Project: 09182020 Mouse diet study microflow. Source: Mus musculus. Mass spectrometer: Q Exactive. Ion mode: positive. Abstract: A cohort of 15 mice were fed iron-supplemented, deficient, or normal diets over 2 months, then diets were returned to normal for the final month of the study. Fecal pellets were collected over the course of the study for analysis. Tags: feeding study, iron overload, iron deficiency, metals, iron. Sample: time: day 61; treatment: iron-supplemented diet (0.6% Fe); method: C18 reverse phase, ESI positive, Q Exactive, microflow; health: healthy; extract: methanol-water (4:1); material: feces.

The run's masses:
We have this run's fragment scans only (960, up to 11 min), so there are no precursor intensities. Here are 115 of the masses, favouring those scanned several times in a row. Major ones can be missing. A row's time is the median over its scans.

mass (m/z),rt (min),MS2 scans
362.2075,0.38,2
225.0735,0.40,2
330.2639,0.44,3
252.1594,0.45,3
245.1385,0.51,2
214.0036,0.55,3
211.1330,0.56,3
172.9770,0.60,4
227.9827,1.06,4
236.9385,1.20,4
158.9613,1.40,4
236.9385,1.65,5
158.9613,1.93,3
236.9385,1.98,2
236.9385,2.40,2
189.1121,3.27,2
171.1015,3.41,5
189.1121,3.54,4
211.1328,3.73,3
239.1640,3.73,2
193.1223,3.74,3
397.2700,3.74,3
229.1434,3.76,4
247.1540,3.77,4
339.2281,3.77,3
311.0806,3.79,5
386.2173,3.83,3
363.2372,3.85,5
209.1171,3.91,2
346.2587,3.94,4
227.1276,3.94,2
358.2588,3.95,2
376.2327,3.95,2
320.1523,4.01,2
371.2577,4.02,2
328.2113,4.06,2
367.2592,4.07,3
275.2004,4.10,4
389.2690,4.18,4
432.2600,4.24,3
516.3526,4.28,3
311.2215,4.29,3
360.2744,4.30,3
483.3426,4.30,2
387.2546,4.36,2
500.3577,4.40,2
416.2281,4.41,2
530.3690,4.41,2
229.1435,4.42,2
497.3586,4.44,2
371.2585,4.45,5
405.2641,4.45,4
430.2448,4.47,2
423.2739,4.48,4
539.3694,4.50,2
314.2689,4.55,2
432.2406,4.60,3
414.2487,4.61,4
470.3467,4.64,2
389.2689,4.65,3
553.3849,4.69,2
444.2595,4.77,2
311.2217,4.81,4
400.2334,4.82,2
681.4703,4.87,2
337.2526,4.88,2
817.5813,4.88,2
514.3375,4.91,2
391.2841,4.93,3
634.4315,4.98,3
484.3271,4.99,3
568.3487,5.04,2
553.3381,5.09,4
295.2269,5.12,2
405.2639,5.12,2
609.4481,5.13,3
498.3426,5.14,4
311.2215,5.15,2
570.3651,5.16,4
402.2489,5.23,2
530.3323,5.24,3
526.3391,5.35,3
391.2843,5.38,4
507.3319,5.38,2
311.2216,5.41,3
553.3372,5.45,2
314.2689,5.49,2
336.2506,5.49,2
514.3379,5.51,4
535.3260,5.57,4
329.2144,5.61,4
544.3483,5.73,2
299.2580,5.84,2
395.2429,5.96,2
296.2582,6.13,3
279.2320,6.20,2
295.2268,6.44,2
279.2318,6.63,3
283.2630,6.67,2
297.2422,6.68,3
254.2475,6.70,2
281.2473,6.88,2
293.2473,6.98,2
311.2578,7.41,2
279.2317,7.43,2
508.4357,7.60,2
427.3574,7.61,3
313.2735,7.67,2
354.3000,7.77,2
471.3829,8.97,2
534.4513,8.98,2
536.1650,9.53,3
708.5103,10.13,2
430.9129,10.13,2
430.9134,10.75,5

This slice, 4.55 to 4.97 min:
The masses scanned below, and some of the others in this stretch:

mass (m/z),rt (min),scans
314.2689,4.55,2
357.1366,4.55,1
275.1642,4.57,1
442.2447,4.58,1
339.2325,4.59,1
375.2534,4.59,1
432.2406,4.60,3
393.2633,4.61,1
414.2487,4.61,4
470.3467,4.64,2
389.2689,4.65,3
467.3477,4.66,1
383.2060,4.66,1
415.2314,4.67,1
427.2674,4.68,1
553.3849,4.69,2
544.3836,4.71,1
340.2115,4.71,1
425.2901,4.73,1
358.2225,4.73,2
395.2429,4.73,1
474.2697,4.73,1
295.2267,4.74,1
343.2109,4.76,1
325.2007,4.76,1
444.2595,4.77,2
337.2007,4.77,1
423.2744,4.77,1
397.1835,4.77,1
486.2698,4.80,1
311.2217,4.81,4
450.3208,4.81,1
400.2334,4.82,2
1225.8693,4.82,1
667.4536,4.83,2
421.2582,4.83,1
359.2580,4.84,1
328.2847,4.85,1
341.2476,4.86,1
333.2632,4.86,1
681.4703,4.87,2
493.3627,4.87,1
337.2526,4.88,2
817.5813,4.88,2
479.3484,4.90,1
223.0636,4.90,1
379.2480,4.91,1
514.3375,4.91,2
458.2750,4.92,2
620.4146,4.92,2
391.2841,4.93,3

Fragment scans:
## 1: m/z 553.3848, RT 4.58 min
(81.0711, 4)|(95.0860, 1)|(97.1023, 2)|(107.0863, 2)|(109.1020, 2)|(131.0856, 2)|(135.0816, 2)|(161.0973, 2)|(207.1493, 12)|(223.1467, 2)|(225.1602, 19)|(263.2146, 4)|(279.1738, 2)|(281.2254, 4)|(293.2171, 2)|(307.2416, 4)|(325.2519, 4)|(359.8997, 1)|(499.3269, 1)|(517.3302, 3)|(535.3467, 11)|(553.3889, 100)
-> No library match. Formula: undetermined. Small ions: 131.0856 C10H11+, 107.0863 C8H11+, 95.0860 C7H11+.

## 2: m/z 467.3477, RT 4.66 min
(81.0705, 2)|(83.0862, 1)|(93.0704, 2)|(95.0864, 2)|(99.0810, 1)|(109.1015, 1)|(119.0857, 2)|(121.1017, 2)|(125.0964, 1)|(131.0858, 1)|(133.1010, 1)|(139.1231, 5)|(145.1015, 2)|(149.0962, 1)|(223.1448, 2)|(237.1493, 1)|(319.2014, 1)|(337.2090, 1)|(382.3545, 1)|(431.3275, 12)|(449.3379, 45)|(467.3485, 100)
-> Best ion formula, uncertain: C26H47N2O5+. (p = 0.52)

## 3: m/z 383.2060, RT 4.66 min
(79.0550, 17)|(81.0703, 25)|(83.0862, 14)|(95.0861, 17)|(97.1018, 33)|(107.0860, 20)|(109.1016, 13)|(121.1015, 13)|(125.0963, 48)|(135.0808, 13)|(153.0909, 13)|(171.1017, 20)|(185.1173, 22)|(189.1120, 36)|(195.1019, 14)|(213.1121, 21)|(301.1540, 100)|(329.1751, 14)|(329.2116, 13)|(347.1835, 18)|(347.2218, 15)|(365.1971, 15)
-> Assigned ions: 189.1120 C9H17O4+, 125.0963 C8H13O+. Best ion formula, uncertain: C20H31O7+. (p = 0.54)

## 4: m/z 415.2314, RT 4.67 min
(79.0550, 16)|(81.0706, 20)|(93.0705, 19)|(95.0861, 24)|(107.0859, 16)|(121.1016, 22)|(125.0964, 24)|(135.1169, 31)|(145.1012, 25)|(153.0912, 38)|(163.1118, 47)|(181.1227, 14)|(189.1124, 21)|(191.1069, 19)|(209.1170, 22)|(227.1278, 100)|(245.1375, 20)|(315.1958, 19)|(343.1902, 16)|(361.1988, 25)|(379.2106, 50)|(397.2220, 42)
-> Fragments: 397.2220 C21H33O7+, 227.1278 C12H19O4+, 163.1118 C11H15O+. Best ion formula, uncertain: C21H35O8+. (p = 0.69)

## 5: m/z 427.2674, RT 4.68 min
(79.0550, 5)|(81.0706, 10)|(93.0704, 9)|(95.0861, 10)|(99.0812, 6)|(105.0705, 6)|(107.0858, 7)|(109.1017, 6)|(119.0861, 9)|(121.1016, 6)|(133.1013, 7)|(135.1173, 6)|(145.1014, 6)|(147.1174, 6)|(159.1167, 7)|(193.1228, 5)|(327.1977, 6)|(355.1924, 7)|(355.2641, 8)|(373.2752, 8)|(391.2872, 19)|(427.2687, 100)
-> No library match. Formula: undetermined. Small ions: 119.0861 C9H11+, 107.0858 C8H11+, 105.0705 C8H9+, 95.0861 C7H11+, 93.0704 C7H9+.

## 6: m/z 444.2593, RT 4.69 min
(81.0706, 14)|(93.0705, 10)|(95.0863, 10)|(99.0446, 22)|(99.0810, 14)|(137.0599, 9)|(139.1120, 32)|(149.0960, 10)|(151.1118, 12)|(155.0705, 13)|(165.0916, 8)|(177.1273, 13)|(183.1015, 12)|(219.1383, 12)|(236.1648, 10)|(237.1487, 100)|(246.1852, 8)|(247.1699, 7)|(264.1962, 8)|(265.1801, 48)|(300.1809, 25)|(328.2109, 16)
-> Ion formula C22H38NO8+; adduct and structure open. A better scan would help confirm this. (p = 0.94)

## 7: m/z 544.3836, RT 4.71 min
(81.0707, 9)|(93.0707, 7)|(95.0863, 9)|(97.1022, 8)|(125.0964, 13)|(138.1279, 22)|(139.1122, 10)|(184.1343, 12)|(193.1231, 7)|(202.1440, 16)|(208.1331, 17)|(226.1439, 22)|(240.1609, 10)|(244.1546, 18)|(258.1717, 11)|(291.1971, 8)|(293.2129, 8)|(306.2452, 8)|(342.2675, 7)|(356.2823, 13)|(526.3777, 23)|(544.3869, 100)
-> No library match. Formula: undetermined. Small ions: 139.1122 C9H15O+, 138.1279 C9H16N+, 125.0964 C8H13O+, 95.0863 C7H11+.

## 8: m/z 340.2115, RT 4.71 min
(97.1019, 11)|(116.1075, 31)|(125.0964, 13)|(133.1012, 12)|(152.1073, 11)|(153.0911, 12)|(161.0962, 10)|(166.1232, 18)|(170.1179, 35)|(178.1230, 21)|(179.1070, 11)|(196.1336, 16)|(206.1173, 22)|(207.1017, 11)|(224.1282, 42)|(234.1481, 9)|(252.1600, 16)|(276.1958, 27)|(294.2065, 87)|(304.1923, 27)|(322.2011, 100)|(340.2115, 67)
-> Ion formula C18H30NO5+; adduct and structure open. (p = 0.97)

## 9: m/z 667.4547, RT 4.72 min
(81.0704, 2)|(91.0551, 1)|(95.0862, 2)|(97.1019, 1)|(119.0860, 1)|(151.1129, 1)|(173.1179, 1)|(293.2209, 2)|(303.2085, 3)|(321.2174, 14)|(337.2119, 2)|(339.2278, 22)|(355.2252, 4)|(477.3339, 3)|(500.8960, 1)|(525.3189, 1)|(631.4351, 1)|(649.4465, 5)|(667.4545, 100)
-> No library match. Formula: undetermined. Neutral losses: H2O to 649.4465. Small ions: 173.1179 C9H17O3+, 119.0860 C9H11+, 97.1019 C7H13+, 95.0862 C7H11+, 81.0704 C6H9+.

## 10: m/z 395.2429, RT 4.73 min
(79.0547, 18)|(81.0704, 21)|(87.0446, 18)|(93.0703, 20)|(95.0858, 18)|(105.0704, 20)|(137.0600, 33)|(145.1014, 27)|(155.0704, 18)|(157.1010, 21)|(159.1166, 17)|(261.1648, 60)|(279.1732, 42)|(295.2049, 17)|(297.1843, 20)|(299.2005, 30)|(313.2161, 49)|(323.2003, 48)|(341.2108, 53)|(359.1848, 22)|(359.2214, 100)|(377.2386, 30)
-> C22H35O6+; most likely C22H34O6 as [M+H]+. No structure assigned. (p = 0.81)

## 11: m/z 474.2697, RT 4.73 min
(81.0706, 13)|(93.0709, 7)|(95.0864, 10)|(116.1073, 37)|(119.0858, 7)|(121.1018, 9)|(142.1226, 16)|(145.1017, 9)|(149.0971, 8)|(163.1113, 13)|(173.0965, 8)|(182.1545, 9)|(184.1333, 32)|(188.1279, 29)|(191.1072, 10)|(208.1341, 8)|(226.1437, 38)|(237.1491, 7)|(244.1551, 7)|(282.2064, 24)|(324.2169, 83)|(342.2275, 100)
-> Best ion formula, uncertain: C23H40NO9+. The call may need more than this one scan. (p = 0.52).
Structure candidates for C23H39NO9 [M+H]+, most likely first:
  COC(=O)CCC(=O)OCCOCCN1C(C)(C)CC(OC(=O)CCC(=O)OC)CC1(C)C (in silico) 0.10
  not listed 0.90

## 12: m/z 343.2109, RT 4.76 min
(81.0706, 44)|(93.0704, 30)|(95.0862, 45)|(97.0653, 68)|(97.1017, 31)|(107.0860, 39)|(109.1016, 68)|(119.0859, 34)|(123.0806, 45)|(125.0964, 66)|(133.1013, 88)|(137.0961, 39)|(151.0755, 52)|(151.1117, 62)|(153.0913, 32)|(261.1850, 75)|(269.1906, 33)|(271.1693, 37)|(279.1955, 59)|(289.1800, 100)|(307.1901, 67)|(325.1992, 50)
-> C18H31O6+; most likely C18H30O6 as [M+H]+. No structure assigned. (p = 0.80)

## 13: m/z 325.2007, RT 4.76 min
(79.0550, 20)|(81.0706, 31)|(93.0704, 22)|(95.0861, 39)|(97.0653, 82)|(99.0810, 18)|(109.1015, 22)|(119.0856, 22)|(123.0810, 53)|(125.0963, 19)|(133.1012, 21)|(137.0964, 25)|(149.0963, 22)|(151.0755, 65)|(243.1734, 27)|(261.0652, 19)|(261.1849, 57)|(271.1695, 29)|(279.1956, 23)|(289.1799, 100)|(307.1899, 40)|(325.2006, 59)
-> Comes out with scan 12, and together they fit one molecule, C18H30O6, as [M+H]+ there and [M+H-H2O]+ here. The ion is then C18H29O5+.

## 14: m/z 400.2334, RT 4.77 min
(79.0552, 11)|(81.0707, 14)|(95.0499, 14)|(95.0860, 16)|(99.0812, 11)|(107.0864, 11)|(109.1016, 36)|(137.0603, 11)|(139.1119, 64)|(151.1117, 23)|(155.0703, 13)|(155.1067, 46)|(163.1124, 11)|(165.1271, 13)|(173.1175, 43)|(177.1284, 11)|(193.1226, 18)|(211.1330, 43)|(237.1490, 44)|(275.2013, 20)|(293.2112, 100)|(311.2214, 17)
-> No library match. Formula candidates: C20H34NO7+ 0.84. Small ions: 173.1175 C9H17O3+, 155.1067 C9H15O2+, 151.1117 C10H15O+, 139.1119 C9H15O+, 109.1016 C8H13+.

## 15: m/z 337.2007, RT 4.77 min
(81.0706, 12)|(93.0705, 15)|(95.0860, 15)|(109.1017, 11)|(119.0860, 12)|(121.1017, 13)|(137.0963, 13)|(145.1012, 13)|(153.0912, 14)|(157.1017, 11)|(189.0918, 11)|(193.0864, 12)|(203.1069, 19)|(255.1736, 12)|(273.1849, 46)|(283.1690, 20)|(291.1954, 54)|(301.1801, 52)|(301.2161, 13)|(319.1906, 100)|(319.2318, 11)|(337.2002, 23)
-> Ion formula C19H29O5+; adduct and structure open. (p = 0.98)

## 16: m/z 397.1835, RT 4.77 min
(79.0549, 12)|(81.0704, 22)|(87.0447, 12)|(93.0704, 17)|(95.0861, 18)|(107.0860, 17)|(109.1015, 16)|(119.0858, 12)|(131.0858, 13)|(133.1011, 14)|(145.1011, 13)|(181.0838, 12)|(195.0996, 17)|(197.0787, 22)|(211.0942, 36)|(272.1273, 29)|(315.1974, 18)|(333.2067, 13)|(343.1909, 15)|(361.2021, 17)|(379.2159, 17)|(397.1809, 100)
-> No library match. Formula: undetermined. Small ions: 109.1015 C8H13+, 107.0860 C8H11+, 95.0861 C7H11+, 93.0704 C7H9+, 81.0704 C6H9+.

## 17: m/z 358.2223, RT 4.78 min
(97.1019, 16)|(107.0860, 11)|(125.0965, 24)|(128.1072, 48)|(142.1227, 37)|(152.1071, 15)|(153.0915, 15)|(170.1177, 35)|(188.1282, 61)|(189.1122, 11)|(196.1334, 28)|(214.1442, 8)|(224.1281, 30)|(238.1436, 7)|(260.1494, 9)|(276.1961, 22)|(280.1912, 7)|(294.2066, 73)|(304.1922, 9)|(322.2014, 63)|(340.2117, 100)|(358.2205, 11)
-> Ion formula C18H32NO6+; adduct and structure open. (p = 0.99)

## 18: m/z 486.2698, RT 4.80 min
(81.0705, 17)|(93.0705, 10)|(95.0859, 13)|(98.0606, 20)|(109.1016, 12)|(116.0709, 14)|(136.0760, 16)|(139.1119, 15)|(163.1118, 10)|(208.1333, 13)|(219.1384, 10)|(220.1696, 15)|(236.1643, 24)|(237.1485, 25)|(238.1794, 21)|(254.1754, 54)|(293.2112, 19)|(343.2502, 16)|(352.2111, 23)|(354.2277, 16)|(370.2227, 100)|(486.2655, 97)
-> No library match. Formula: undetermined. Neutral losses: C5H8O4 to 354.2277. Small ions: 139.1119 C9H15O+, 136.0760 C8H10NO+, 116.0709 C5H10NO2+, 98.0606 C5H8NO+, 81.0705 C6H9+. Possible markers: 136.0760 (tyrosine immonium).

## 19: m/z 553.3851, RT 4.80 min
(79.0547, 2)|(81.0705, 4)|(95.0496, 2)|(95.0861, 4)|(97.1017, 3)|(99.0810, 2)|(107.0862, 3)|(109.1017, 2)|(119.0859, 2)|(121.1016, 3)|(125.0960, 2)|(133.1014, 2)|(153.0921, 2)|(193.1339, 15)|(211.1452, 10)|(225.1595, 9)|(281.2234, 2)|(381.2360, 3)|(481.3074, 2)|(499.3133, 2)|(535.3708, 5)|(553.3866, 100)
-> Best ion formula, uncertain: C30H53N2O7+. (p = 0.52).
Structure candidates for C30H49NO7 [M+NH4]+, most likely first:
  C=CC=CC(C)C(OC(N)=O)C(C)C(O)C(C)CC(C)=CC(C)C(O)C(C)C=CC(O)CC1CCC(=O)O1 0.40
  not listed 0.60

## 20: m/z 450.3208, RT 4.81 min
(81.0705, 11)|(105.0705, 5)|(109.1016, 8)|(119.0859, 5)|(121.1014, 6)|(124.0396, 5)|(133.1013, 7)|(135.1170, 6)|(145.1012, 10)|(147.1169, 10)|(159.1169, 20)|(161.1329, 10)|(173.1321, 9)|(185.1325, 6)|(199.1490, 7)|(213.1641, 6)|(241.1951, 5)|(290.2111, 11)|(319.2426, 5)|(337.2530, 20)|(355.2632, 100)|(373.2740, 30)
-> C26H44NO5+; most likely C26H40O5 as [M+NH4]+. No structure assigned. (p = 0.83).
Structure candidates for C26H40O5 [M+NH4]+, most likely first:
  CC(=O)OC1CCC2(C)C(CC(=O)C3C2CCC2(C)C(C(C)CCC(=O)O)CCC32)C1 0.10
  CC(=O)OC1CCC2(C)C(C1)C(=O)CC1C2CCC2(C)C(C(C)CCC(=O)O)CCC12 (in silico) 0.04
  not listed 0.86

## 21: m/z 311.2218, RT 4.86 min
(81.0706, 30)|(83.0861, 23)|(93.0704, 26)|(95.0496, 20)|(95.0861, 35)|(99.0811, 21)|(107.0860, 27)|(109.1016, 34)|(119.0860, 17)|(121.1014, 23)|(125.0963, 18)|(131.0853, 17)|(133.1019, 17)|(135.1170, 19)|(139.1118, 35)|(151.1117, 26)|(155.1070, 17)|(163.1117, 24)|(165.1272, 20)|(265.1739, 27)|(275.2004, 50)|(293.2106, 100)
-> Ion formula C18H31O4+; adduct and structure open. (p = 1.00)

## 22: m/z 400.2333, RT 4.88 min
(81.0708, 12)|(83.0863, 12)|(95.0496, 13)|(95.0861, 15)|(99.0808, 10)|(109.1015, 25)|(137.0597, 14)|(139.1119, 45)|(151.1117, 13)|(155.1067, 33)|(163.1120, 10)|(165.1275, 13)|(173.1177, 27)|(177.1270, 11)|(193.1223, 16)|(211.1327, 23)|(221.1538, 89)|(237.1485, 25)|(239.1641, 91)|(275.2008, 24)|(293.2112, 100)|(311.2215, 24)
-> Best ion formula, uncertain: C20H34NO7+. This ion alone may not settle the call. (p = 0.62)

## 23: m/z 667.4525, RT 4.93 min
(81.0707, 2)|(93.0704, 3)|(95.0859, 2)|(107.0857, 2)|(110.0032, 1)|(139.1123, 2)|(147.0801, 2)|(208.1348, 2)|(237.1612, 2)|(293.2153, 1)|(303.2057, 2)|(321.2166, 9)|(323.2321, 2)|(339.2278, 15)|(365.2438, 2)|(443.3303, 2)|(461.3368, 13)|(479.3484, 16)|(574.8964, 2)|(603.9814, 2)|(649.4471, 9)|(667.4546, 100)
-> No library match. Formula: undetermined. Small ions: 139.1123 C9H15O+, 107.0857 C8H11+, 95.0859 C7H11+, 93.0704 C7H9+.

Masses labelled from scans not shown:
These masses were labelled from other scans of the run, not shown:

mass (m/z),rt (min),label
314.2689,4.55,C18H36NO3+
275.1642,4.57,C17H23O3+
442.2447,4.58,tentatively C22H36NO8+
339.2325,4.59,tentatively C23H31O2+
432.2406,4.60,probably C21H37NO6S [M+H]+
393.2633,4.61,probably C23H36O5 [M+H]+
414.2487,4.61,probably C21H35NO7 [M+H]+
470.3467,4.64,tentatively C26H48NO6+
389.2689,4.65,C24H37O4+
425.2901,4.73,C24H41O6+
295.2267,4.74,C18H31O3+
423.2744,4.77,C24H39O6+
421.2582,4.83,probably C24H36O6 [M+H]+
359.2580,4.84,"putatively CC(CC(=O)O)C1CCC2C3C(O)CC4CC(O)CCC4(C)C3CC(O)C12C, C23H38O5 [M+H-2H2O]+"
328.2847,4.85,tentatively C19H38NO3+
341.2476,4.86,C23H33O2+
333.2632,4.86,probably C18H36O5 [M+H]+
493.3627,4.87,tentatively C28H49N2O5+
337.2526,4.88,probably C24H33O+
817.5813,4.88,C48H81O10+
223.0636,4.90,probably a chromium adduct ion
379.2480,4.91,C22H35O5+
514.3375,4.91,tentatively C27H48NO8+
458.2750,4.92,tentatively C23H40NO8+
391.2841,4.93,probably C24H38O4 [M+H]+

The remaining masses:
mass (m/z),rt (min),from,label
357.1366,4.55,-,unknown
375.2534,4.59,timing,probably [M+H-H2O]+ of the molecule that gives 393.2633 (C23H36O5)
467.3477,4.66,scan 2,tentatively C26H47N2O5+
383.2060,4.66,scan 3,tentatively C20H31O7+
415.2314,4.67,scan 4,tentatively C21H35O8+
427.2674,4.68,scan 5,unknown
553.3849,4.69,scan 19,tentatively C30H53N2O7+
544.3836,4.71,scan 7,unknown
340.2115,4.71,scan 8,C18H30NO5+
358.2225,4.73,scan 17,C18H32NO6+
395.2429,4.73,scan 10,probably C22H34O6 [M+H]+
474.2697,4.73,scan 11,tentatively C23H40NO9+
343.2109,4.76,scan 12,probably C18H30O6 [M+H]+
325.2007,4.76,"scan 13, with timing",probably [M+H-H2O]+ of the molecule that gives 343.2109 (C18H30O6)
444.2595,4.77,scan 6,probably C22H38NO8+
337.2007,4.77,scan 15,C19H29O5+
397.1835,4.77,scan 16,unknown
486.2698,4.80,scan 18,unknown
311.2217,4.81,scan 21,C18H31O4+
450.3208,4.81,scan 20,probably C26H40O5 [M+NH4]+
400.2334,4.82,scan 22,tentatively C20H34NO7+
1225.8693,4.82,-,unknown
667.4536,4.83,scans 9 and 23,unknown
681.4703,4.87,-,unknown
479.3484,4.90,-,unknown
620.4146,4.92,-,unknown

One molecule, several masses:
- At 4.61 min, 2 masses probably come from one molecule, C23H36O5: 393.2633 [M+H]+ and 375.2534 [M+H-H2O]+.
- At 4.76 min, 2 masses probably come from one molecule, C18H30O6: 343.2109 [M+H]+ and 325.2007 [M+H-H2O]+.